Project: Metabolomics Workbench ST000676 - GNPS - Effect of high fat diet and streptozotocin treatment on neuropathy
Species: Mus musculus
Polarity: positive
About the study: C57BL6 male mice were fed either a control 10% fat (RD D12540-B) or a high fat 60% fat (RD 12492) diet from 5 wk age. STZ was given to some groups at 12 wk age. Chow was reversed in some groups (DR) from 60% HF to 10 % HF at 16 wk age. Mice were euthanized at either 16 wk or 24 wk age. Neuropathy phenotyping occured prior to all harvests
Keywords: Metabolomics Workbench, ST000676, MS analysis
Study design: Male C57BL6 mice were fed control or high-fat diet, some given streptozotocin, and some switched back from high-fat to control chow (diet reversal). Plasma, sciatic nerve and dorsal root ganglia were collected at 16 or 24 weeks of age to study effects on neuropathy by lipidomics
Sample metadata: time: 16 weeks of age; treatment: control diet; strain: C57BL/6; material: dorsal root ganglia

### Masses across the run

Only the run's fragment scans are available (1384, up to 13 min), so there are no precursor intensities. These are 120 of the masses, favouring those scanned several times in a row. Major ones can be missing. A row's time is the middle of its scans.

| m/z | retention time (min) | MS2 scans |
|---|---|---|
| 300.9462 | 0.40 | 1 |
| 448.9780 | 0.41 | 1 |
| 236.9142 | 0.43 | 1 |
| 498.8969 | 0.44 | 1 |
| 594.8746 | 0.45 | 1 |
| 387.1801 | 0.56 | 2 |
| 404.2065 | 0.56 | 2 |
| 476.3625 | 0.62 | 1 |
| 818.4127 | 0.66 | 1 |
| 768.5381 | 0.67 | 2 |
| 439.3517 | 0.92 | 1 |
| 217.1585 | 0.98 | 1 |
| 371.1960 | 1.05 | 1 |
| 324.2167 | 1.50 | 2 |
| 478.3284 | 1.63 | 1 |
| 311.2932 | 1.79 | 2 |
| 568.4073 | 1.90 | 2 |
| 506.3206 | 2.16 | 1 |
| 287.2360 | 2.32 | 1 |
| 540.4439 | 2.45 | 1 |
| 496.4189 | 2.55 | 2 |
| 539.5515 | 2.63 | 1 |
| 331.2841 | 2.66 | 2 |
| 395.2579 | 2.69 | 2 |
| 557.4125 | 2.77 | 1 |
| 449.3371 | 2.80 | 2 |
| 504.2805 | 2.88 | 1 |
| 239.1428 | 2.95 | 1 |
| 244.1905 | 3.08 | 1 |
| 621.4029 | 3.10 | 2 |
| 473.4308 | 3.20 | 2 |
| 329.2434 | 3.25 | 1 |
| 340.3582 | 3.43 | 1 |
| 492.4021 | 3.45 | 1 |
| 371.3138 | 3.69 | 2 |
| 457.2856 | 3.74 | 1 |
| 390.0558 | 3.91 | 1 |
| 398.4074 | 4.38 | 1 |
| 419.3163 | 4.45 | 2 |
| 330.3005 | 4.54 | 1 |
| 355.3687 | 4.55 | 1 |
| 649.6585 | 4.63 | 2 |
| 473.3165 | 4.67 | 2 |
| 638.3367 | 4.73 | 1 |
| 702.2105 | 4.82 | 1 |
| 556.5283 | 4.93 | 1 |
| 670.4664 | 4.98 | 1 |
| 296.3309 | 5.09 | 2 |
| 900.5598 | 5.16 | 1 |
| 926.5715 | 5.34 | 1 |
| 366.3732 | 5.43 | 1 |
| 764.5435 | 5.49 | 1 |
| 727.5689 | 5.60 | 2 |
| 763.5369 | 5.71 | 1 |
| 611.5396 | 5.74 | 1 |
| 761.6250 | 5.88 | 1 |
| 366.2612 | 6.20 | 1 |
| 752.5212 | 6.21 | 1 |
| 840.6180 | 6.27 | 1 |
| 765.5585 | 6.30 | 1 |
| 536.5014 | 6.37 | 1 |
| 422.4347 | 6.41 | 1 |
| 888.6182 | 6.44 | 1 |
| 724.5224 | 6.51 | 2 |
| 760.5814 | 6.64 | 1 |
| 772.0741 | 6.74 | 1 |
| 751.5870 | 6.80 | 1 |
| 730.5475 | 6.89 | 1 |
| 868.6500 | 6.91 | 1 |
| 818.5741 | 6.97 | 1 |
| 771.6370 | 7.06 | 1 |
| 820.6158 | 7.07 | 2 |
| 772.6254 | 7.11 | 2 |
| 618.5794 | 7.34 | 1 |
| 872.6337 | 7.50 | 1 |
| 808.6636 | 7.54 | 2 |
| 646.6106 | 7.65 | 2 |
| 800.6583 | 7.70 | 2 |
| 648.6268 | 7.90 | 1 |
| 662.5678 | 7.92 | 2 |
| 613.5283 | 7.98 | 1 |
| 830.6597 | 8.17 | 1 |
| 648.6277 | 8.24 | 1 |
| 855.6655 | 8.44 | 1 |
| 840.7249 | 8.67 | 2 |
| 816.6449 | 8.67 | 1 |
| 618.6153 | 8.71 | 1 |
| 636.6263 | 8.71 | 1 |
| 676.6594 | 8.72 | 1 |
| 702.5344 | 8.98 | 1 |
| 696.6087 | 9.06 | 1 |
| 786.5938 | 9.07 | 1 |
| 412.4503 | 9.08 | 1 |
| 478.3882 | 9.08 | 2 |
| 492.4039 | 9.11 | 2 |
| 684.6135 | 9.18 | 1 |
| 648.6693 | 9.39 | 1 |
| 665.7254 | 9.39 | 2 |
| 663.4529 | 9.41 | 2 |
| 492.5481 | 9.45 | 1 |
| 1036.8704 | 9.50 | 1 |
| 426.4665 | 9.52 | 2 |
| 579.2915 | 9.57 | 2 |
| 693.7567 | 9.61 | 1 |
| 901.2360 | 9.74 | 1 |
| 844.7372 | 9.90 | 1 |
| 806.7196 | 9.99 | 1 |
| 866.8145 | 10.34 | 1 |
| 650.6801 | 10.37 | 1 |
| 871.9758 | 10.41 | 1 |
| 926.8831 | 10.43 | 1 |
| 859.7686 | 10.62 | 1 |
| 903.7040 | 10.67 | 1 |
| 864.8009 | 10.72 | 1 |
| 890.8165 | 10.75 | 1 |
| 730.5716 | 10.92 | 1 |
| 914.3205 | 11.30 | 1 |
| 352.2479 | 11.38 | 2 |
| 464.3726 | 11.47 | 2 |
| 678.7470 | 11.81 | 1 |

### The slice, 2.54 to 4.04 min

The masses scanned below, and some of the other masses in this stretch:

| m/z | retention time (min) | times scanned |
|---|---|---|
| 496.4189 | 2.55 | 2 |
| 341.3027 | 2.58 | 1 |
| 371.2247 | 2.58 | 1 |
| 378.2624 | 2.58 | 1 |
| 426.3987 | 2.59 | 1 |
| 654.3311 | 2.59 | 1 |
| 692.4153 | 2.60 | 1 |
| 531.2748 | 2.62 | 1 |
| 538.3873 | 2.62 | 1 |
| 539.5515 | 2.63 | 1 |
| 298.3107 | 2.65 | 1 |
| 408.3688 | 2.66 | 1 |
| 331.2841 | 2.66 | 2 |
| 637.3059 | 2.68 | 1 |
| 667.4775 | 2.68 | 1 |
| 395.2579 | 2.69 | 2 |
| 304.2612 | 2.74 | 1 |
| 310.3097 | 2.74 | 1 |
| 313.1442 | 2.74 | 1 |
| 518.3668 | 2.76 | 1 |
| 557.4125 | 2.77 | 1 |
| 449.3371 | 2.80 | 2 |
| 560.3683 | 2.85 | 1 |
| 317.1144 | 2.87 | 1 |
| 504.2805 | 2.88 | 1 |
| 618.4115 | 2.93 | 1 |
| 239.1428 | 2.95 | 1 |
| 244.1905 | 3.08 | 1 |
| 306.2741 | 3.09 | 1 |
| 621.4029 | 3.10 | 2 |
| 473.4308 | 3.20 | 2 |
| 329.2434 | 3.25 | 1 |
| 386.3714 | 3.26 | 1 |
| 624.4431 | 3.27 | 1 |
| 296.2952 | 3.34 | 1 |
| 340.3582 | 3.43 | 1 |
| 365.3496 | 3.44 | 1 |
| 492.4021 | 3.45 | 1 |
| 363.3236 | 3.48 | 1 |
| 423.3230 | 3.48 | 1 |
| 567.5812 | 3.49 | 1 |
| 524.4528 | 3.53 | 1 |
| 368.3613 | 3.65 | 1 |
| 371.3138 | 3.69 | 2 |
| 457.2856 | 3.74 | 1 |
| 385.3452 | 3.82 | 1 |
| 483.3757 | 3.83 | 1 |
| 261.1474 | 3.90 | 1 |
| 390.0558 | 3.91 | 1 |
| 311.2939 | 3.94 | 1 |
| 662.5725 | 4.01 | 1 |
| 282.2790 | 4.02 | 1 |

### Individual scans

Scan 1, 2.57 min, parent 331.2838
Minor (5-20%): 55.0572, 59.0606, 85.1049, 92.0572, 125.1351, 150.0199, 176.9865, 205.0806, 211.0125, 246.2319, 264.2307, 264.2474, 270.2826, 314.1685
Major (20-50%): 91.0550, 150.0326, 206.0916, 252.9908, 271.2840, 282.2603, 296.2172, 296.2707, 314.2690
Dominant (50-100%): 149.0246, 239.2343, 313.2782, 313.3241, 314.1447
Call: Tentative composition C19H39O4+.

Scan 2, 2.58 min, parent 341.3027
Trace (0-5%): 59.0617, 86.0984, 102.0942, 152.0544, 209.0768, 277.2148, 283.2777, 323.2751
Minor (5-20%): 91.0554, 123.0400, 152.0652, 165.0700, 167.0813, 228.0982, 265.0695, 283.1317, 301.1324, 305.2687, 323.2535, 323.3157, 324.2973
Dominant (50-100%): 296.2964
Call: Tentative composition C21H41O3+. May be an in-source fragment.

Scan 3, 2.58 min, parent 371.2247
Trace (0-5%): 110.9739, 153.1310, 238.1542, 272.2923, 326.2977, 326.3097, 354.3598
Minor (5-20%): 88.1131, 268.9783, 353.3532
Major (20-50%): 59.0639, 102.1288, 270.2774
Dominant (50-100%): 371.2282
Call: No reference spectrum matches. No confident formula. Low-mass fragments fit 102.1288 C6H16N+, 88.1131 C5H14N+.

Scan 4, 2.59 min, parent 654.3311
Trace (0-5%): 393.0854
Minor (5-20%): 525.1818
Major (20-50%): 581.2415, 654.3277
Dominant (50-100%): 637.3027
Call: Tentatively CC(C)(C)c1ccc(OP2(=O)OCC3(CO2)COP(=O)(Oc2ccc(C(C)(C)C)cc2C(C)(C)C)OC3)c(C(C)(C)C)c1 (C33H50O8P2, [M+NH4]+). This scan alone may not settle the call. Confidence 0.57.
Peaks:
- m/z 525.1818 C25H35O8P2+
- m/z 581.2415 C29H43O8P2+ loss of C4H11N
- m/z 637.3027 C33H51O8P2+ loss of NH3
- m/z 654.3277 precursor
Structure candidates for C33H50O8P2 [M+NH4]+, most likely first:
- CC(C)(C)c1ccc(OP2(=O)OCC3(CO2)COP(=O)(Oc2ccc(C(C)(C)C)cc2C(C)(C)C)OC3)c(C(C)(C)C)c1: 0.57
- not listed: 0.43

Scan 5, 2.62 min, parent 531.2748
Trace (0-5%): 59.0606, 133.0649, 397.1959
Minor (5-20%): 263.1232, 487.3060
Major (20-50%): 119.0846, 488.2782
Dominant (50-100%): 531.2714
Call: Tentative composition C33H39O6+. Another ion of the same compound would help confirm this.

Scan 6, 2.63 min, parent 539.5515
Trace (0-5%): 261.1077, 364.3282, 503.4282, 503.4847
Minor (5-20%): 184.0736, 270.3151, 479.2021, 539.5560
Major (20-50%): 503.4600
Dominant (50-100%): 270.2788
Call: The ion at 270.2788 would be the monomer if this is a proton-bound dimer. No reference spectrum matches. Tentative formulas, best first: C34H71N2O2+, score 0.14.

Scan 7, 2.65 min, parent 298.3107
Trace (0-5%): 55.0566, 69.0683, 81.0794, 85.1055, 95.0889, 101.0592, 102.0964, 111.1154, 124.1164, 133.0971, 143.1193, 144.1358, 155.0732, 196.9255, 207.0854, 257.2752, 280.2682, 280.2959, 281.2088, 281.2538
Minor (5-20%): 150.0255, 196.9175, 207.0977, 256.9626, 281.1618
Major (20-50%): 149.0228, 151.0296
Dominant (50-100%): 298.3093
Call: Tentative composition C19H40NO+. This scan alone may not settle the call.

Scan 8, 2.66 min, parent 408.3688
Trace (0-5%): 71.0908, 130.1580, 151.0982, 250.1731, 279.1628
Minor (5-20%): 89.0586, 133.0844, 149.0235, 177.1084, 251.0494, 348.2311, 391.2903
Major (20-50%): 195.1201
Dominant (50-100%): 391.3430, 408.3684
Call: Likely formula C22H46O5 ([M+NH4]+, ion C22H50NO5+). This scan alone may not settle the call. Confidence 0.85.
Peaks:
- m/z 391.3430 C22H47O5+ loss of NH3
- m/z 408.3684 precursor
Structure candidates for C22H46O5 [M+NH4]+, most likely first:
- 2-[2-[2-(2-tetradecoxyethoxy)ethoxy]ethoxy]ethanol, CCCCCCCCCCCCCCOCCOCCOCCOCCO: 0.35
- not listed: 0.65

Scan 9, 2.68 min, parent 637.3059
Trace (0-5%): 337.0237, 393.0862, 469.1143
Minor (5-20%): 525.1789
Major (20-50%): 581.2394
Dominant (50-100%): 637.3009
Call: Comes out with scan 4, and together they fit one molecule, C33H50O8P2, as [M+NH4]+ there and [M+H]+ here. That would make the ion C33H51O8P2+.
Peaks:
- m/z 393.0862 C15H23O8P2+
- m/z 469.1143 C21H27O8P2+
- m/z 525.1789 C25H35O8P2+
- m/z 581.2394 C29H43O8P2+ loss of C4H8
- m/z 637.3009 precursor

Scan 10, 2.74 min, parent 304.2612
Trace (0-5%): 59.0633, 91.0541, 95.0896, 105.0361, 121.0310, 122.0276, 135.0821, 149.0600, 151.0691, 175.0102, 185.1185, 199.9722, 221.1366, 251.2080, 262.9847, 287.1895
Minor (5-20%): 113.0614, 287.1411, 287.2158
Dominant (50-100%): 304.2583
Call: Composition C18H35NNaO+; not identified further. Another ion of the same compound would help confirm this.

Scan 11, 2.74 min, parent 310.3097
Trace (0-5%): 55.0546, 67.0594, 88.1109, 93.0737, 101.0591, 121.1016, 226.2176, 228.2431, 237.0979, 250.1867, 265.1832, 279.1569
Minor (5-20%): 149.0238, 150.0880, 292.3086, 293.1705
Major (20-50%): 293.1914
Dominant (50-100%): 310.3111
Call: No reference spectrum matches. No confident formula. Low-mass fragments fit 88.1109 C5H14N+, 55.0546 C4H7+.

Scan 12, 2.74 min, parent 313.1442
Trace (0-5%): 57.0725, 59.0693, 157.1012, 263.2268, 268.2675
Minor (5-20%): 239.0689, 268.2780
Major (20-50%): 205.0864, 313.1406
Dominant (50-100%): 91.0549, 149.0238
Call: Likely Benzyl butyl phthalate, CCCCOC(=O)c1ccccc1C(=O)OCc1ccccc1 or a close isomer (C19H20O4, [M+H]+). Confidence 0.72.
Peaks:
- m/z 91.0549 C7H7+
- m/z 149.0238 C8H5O3+
- m/z 205.0864 C12H13O3+
- m/z 239.0689 C15H11O3+ loss of C4H10O
- m/z 313.1406 precursor

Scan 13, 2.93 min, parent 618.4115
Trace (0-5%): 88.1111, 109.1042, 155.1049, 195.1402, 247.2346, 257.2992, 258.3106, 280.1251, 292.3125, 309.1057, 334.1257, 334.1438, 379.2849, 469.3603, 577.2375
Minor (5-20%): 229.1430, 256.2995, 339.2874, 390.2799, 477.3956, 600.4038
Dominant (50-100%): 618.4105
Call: PE 27:2, C32H60NO8P, [M+H]+; phosphatidylethanolamine by its class-specific fragments. Only the total of carbons and double bonds is known.
Peaks:
- m/z 88.1111 C5H14N+
- m/z 229.1430 C12H21O4+
- m/z 256.2995 C17H38N+
- m/z 339.2874 C21H39O3+
- m/z 477.3956 C30H53O4+
- m/z 600.4038 C32H59NO7P+ loss of H2O
- m/z 618.4105 precursor

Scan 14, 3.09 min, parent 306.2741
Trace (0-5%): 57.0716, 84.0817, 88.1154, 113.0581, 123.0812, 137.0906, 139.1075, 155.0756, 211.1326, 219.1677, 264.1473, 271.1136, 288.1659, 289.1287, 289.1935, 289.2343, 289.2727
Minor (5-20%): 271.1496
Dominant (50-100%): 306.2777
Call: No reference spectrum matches. No confident formula. Low-mass fragments fit 84.0817 C5H10N+. Possible markers: 84.0817 (lysine or pipecolate immonium).

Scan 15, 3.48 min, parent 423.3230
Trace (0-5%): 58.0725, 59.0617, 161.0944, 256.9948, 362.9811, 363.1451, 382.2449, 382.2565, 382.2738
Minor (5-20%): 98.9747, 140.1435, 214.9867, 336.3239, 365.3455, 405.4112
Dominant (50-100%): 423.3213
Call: Tentative composition C27H44NaO2+. Another ion of the same compound would help confirm this.

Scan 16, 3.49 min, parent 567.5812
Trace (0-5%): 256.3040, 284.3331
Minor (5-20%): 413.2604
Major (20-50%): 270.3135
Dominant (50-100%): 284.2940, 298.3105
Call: Tentative composition C36H75N2O2+. Confidence 0.69.
Peaks:
- m/z 270.3135 C18H40N+
- m/z 284.2940 C18H38NO+
- m/z 298.3105 C19H40NO+

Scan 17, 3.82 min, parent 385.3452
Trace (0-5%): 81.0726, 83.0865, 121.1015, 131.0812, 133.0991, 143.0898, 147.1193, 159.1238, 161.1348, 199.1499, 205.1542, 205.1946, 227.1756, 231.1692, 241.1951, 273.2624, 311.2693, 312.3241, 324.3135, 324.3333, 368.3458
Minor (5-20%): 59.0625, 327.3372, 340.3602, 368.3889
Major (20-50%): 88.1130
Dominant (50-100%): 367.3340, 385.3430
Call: Composition C27H45O+; not identified further. Confidence 0.99.
Peaks:
- m/z 121.1015 C9H13+
- m/z 241.1951 C18H25+
- m/z 367.3340 C27H43+ loss of H2O
- m/z 385.3430 precursor
Structure candidates for C27H44O [M+H]+, most likely first:
- Vitamin D3, C=C1CCC(O)CC1=CC=C1CCCC2(C)C1CCC2C(C)CCCC(C)C: 0.06
- 9,10-seco-5(10),6,7-cholestatrien-3-ol, CC1=C(C=C=C2CCCC3(C)C2CCC3C(C)CCCC(C)C)CC(O)CC1: 0.04
- not listed: 0.90

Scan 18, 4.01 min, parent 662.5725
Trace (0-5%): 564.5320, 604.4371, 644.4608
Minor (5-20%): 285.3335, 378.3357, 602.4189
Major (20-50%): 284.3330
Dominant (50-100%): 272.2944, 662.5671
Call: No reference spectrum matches. Tentative formulas, best first: C41H76NO5+, score 0.59. Under C41H76NO5+: assigned product ions: 378.3357 C24H44NO2+, 284.3330 C19H42N+, 272.2944 C17H38NO+.

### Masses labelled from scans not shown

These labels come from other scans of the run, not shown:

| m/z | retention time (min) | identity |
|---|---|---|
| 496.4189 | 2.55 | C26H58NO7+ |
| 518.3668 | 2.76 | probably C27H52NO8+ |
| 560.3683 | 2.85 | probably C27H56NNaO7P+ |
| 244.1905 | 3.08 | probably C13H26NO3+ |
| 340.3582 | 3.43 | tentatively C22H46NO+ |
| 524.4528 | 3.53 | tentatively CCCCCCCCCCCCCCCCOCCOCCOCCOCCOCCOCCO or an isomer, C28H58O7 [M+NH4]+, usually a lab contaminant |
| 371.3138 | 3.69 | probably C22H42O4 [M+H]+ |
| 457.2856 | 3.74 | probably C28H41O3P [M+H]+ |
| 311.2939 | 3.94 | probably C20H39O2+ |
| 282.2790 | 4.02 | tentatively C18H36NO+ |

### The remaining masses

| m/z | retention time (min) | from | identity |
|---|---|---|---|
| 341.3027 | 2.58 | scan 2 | tentatively C21H41O3+ |
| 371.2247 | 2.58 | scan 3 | unknown |
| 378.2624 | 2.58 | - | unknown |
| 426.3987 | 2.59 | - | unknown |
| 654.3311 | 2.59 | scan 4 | tentatively CC(C)(C)c1ccc(OP2(=O)OCC3(CO2)COP(=O)(Oc2ccc(C(C)(C)C)cc2C(C)(C)C)OC3)c(C(C)(C)C)c1, C33H50O8P2 [M+NH4]+, usually a lab contaminant |
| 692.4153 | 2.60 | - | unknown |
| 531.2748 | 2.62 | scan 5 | tentatively C33H39O6+ |
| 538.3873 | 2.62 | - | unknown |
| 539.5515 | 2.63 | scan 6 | unknown |
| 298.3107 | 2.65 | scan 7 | tentatively C19H40NO+ |
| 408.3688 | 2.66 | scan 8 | probably C22H46O5 [M+NH4]+ |
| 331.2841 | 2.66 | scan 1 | tentatively C19H39O4+ |
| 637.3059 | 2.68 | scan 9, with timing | probably [M+H]+ of the molecule that gives 654.3311 (C33H50O8P2), usually a lab contaminant |
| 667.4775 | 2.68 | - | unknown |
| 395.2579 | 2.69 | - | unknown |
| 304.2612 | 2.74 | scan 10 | probably C18H35NNaO+ |
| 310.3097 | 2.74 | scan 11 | unknown |
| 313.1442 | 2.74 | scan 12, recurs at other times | likely Benzyl butyl phthalate or an isomer, C19H20O4 [M+H]+, usually a lab contaminant (perhaps background, or a peak's tail) |
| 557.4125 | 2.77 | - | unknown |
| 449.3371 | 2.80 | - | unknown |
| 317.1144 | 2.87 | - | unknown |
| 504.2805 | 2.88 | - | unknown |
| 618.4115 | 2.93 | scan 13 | PE 27:2, C32H60NO8P [M+H]+ |
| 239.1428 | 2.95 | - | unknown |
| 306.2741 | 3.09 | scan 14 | unknown |
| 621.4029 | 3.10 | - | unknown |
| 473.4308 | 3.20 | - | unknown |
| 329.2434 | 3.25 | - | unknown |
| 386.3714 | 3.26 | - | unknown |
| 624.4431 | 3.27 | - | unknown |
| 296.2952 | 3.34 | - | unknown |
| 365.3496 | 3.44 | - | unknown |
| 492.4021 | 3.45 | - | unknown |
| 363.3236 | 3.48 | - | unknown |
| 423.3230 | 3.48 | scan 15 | tentatively C27H44NaO2+ |
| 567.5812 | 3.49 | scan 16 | tentatively C36H75N2O2+ |
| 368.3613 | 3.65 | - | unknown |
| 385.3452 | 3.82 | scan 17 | C27H45O+ |
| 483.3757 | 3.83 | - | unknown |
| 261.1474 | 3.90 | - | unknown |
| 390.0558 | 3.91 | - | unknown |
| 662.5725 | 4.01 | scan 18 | unknown |

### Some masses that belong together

- At 2.59 min, 2 masses probably come from one molecule, tentatively CC(C)(C)c1ccc(OP2(=O)OCC3(CO2)COP(=O)(Oc2ccc(C(C)(C)C)cc2C(C)(C)C)OC3)c(C(C)(C)C)c1 (C33H50O8P2), usually a lab contaminant: 654.3311 [M+NH4]+ and 637.3059 [M+H]+.